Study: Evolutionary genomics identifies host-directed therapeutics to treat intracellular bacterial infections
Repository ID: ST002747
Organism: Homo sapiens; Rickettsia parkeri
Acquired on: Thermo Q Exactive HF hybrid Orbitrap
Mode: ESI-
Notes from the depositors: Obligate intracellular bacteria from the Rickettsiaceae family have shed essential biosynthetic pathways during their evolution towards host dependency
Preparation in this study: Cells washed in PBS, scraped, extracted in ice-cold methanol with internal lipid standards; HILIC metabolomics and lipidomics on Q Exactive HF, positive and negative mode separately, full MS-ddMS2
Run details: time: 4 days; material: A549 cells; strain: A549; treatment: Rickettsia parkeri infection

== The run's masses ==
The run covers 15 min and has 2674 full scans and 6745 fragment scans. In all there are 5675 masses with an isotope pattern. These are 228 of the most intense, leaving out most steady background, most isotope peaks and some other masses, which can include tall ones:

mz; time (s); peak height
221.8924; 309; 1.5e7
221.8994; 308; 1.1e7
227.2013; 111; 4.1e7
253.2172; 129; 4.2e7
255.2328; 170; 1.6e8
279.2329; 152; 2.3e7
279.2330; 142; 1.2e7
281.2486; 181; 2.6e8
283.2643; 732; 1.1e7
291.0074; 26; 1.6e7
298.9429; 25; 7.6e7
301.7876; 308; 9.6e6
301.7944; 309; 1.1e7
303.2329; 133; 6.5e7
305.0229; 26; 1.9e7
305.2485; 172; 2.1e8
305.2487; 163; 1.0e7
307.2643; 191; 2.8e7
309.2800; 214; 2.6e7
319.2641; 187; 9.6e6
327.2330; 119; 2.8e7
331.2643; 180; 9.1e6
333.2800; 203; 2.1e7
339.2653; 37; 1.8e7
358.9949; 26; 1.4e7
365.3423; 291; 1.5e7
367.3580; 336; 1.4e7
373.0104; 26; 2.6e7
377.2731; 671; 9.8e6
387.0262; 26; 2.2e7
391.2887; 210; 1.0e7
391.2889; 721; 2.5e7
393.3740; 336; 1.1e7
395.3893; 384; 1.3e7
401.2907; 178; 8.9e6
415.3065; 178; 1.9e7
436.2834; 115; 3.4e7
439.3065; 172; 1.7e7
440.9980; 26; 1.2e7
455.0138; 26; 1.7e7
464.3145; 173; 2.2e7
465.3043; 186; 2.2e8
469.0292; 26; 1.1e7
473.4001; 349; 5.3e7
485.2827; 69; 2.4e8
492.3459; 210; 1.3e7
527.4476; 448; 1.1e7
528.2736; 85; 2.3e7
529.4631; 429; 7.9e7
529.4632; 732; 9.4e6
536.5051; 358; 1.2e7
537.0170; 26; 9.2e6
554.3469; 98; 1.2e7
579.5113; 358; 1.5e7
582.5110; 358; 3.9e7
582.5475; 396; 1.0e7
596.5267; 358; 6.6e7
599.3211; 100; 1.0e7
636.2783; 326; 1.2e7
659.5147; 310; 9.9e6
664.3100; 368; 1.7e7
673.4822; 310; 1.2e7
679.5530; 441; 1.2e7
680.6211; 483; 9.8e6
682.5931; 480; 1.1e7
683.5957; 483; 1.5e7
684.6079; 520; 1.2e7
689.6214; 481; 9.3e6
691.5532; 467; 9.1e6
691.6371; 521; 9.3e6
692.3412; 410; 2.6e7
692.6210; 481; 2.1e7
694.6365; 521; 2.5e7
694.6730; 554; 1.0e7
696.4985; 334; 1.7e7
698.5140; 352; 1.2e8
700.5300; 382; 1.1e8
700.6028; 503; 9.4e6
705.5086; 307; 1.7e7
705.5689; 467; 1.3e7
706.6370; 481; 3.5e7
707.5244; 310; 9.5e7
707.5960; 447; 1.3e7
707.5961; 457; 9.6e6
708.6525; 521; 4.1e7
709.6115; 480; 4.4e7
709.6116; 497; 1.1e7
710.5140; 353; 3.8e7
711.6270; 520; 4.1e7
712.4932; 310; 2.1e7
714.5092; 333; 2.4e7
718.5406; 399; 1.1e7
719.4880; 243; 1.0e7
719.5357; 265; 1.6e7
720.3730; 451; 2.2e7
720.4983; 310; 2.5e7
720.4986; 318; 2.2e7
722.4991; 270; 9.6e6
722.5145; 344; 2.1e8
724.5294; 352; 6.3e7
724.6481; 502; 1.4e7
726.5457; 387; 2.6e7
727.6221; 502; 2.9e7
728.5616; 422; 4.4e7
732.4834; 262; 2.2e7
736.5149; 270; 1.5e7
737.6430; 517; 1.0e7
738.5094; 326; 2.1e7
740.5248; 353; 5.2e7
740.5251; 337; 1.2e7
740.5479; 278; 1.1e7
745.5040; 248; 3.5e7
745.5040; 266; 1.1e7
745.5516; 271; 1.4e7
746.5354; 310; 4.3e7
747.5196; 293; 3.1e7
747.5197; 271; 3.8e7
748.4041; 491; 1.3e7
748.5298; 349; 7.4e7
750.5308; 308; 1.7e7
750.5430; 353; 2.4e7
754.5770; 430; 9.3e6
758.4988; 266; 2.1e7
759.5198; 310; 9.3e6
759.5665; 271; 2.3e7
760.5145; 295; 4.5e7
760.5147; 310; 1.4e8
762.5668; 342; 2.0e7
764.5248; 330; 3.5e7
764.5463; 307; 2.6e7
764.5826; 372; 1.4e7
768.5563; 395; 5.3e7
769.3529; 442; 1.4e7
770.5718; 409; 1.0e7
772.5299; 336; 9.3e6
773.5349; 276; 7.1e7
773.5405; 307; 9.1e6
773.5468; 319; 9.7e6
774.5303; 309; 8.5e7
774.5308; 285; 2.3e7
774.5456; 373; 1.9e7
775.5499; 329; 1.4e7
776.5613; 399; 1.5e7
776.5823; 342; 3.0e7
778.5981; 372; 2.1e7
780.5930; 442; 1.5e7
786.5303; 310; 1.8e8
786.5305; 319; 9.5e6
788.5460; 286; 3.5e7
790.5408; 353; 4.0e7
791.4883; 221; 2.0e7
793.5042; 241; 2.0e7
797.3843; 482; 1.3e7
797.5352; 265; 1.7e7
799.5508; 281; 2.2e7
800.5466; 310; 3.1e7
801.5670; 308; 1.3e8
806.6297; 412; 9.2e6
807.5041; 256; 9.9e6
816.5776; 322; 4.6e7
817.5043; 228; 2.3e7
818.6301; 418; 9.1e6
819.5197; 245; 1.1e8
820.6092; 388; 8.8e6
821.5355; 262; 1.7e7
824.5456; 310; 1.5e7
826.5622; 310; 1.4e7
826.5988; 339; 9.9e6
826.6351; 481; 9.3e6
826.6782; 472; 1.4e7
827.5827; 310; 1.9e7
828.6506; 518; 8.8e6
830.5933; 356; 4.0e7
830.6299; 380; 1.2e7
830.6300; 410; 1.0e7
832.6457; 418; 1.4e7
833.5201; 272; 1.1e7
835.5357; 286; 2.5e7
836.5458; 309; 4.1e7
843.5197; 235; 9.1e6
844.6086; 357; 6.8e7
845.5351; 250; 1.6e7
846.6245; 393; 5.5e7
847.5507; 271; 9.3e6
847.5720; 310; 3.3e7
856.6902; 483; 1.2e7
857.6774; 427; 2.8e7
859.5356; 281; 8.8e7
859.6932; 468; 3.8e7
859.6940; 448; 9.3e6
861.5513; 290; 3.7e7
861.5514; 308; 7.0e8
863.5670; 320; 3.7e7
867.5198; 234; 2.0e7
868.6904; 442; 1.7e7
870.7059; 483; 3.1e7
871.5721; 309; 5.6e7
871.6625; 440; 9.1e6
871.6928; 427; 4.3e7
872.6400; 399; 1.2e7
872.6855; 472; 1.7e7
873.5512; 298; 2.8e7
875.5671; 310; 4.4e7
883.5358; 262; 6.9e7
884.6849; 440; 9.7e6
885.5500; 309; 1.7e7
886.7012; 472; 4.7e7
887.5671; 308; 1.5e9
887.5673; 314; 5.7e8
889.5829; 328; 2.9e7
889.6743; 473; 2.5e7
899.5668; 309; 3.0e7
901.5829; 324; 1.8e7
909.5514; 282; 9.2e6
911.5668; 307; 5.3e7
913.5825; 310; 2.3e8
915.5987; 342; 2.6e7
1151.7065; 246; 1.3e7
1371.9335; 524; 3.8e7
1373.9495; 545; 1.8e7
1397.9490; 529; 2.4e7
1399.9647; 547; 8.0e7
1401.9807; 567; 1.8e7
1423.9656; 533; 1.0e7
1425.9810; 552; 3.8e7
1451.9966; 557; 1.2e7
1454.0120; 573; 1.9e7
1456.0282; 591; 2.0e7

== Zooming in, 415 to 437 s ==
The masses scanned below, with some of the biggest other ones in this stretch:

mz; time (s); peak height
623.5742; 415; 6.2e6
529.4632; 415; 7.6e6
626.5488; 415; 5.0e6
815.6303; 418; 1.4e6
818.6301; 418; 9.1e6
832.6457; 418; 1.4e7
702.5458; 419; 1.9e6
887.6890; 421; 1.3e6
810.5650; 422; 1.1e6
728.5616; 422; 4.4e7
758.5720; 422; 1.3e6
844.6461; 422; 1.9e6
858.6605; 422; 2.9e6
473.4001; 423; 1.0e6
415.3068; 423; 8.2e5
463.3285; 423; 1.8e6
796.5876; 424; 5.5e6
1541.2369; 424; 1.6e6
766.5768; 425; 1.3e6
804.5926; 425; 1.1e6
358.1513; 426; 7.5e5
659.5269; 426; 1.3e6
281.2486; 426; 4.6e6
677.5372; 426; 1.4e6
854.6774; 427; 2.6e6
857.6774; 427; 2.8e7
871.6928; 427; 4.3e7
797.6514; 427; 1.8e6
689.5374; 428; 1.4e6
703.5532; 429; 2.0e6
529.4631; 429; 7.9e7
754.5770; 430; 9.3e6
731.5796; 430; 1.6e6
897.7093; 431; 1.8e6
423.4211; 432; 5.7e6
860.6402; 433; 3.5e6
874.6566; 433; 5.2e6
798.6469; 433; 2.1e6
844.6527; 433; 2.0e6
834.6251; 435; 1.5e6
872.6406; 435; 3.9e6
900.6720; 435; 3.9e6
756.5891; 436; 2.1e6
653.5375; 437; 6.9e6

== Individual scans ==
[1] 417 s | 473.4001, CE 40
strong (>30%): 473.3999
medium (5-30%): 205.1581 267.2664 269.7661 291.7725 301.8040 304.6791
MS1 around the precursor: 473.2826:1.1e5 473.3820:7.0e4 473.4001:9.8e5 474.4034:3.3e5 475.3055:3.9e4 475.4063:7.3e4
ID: Tentative composition C31H53O3-. This scan alone may not settle the call.

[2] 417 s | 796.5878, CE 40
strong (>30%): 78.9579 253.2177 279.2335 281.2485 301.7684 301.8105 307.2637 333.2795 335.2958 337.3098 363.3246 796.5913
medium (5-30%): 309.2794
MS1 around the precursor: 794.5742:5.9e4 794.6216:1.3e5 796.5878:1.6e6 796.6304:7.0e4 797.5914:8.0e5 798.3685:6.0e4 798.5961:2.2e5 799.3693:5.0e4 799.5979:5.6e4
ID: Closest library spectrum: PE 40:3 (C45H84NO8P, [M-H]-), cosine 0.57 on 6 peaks; too weak to name it.

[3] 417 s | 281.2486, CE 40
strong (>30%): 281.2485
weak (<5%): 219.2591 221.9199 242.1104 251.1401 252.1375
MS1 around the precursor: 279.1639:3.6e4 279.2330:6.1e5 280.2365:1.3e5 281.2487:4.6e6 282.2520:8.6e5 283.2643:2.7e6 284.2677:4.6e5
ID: Tentative composition C18H33O2-. This scan alone may not settle the call.

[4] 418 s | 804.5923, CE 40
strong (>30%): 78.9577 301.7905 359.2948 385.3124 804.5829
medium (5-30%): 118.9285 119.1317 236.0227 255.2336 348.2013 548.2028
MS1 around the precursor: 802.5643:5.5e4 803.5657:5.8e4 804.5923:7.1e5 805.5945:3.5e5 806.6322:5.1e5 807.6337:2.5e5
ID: Tentative composition C47H83NO7P-. This scan alone may not settle the call.

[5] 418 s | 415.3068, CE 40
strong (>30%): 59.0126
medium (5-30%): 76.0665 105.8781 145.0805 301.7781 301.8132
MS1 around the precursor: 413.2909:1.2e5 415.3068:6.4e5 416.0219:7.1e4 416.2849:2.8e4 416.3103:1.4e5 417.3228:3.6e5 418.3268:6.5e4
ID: Tentative composition C23H43O6-. This scan alone may not settle the call.

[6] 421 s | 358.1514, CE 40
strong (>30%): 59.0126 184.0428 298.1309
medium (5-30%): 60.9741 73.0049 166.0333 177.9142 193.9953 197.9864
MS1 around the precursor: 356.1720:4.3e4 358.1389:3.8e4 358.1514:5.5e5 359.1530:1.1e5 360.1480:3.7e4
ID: Tentative composition C16H24NO8-.

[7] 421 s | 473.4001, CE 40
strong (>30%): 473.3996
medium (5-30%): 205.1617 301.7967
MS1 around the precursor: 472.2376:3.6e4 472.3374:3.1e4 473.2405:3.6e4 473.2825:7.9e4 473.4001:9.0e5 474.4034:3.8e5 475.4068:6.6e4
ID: Tentative composition C31H53O3-. This scan alone may not settle the call.

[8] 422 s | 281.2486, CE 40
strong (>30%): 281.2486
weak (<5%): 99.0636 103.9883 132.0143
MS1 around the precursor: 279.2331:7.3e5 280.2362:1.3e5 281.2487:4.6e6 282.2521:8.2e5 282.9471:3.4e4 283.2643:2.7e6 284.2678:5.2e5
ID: Tentative composition C18H33O2-. This scan alone may not settle the call.

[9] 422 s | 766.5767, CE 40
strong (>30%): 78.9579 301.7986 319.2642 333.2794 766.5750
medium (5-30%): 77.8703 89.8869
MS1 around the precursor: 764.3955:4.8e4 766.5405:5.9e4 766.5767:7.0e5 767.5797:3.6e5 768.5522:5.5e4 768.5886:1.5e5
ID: Tentative composition C44H81NO7P-. This scan alone may not settle the call.
Fragment ions:
  319.2642 C21H35O2-
  333.2794 C22H37O2-
  766.5750 C44H81NO7P- (precursor)

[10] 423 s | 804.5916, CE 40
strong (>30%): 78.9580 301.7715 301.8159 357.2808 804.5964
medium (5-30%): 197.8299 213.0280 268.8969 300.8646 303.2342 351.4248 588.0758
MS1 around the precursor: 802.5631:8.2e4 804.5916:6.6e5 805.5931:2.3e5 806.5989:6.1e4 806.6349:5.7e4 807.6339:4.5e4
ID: Tentative composition C47H83NO7P-. This scan alone may not settle the call. Much of the strong signal is not assigned to this ion.

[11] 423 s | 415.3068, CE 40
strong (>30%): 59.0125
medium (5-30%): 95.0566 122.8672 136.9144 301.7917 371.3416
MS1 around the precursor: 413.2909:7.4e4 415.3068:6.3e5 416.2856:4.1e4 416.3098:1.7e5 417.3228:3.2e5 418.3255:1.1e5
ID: Tentative composition C23H43O6-. This scan alone may not settle the call.

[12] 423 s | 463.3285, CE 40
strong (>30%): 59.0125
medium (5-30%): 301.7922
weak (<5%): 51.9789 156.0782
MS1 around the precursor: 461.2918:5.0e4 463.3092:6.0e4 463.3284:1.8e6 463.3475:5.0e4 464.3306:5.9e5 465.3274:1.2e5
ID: Tentative composition C24H47O8-.

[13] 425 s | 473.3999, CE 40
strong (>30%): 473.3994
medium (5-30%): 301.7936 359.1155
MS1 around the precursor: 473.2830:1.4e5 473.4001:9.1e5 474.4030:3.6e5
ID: Tentative composition C31H53O3-. This scan alone may not settle the call.

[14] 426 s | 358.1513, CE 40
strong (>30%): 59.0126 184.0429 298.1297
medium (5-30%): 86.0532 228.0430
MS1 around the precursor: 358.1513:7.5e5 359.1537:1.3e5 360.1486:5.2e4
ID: Tentative composition C16H24NO8-.

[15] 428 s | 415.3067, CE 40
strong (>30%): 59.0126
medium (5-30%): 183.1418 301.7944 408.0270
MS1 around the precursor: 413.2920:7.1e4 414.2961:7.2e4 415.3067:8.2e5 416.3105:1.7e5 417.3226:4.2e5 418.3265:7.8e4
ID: Tentative composition C23H43O6-. This scan alone may not settle the call.

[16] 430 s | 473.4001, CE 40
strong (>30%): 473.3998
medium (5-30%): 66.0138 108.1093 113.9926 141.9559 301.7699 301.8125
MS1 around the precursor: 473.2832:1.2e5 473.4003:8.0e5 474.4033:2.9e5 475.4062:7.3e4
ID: Tentative composition C31H53O3-. This scan alone may not settle the call.

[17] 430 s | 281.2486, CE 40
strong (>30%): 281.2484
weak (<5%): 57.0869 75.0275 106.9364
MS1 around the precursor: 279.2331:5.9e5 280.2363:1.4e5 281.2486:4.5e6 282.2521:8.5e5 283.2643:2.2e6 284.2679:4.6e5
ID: Tentative composition C18H33O2-. This scan alone may not settle the call.

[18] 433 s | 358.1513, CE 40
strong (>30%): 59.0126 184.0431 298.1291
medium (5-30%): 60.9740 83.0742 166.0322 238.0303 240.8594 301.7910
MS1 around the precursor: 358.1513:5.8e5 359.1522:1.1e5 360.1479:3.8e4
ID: Likely metal adduct ion.

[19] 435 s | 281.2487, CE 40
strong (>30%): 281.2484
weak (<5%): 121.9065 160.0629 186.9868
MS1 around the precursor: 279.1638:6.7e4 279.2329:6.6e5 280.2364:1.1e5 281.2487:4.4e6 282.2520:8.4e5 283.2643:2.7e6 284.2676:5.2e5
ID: Tentative composition C18H33O2-. This scan alone may not settle the call.

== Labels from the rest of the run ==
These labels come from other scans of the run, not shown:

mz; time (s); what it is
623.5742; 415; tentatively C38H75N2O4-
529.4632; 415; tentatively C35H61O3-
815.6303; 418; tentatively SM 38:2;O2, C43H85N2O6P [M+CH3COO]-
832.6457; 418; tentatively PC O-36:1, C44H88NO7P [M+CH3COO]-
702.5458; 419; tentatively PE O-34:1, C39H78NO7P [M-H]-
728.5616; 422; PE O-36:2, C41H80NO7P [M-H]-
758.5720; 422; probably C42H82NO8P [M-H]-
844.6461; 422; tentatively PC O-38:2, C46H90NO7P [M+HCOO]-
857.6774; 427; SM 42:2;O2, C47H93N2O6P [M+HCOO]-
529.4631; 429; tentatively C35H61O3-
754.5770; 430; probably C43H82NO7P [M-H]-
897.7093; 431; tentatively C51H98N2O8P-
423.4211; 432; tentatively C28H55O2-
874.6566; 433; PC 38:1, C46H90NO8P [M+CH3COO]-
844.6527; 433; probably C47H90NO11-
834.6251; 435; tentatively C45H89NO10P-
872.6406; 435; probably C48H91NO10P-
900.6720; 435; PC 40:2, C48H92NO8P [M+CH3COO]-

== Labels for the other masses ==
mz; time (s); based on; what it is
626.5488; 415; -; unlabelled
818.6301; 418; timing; probably [M+HCOO]- of the molecule that gives 832.6457 (tentatively PC O-36:1)
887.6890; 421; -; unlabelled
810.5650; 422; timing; probably [M-H+CH3COONa]- of the molecule that gives 728.5616 (PE O-36:2)
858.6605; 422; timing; probably [M+CH3COO]- of the molecule that gives 844.6461 (tentatively PC O-38:2)
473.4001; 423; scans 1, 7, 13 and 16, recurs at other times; tentatively C31H53O3- (perhaps background, or a peak's tail)
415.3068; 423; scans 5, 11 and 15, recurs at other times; tentatively C23H43O6- (perhaps background, or a peak's tail)
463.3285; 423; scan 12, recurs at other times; tentatively C24H47O8- (perhaps background, or a peak's tail)
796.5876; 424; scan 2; unlabelled
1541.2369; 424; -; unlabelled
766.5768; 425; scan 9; tentatively C44H81NO7P-
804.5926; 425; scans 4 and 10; tentatively C47H83NO7P-
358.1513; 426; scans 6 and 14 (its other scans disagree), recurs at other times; tentatively C16H24NO8- (perhaps background, or a peak's tail)
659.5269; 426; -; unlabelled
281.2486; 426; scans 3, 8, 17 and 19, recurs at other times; tentatively C18H33O2- (perhaps background, or a peak's tail)
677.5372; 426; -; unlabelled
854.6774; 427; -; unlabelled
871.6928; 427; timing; probably [M+CH3COO]- of the molecule that gives 857.6774 (SM 42:2;O2)
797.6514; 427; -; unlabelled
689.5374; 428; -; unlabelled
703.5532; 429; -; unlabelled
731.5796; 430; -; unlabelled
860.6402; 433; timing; probably [M+HCOO]- of the molecule that gives 874.6566 (PC 38:1)
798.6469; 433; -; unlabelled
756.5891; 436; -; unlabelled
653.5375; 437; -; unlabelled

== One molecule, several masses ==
- At 418 s, 2 masses probably come from one molecule, tentatively PC O-36:1 (C44H88NO7P): 832.6457 [M+CH3COO]- and 818.6301 [M+HCOO]-.
- At 422 s, 2 masses probably come from one molecule, PE O-36:2 (C41H80NO7P): 728.5616 [M-H]- and 810.5650 [M-H+CH3COONa]-.
- At 422 s, 2 masses probably come from one molecule, tentatively PC O-38:2 (C46H90NO7P): 844.6461 [M+HCOO]- and 858.6605 [M+CH3COO]-.
- At 427 s, 2 masses probably come from one molecule, SM 42:2;O2 (C47H93N2O6P): 857.6774 [M+HCOO]- and 871.6928 [M+CH3COO]-.
- At 433 s, 2 masses probably come from one molecule, PC 38:1 (C46H90NO8P): 874.6566 [M+CH3COO]- and 860.6402 [M+HCOO]-.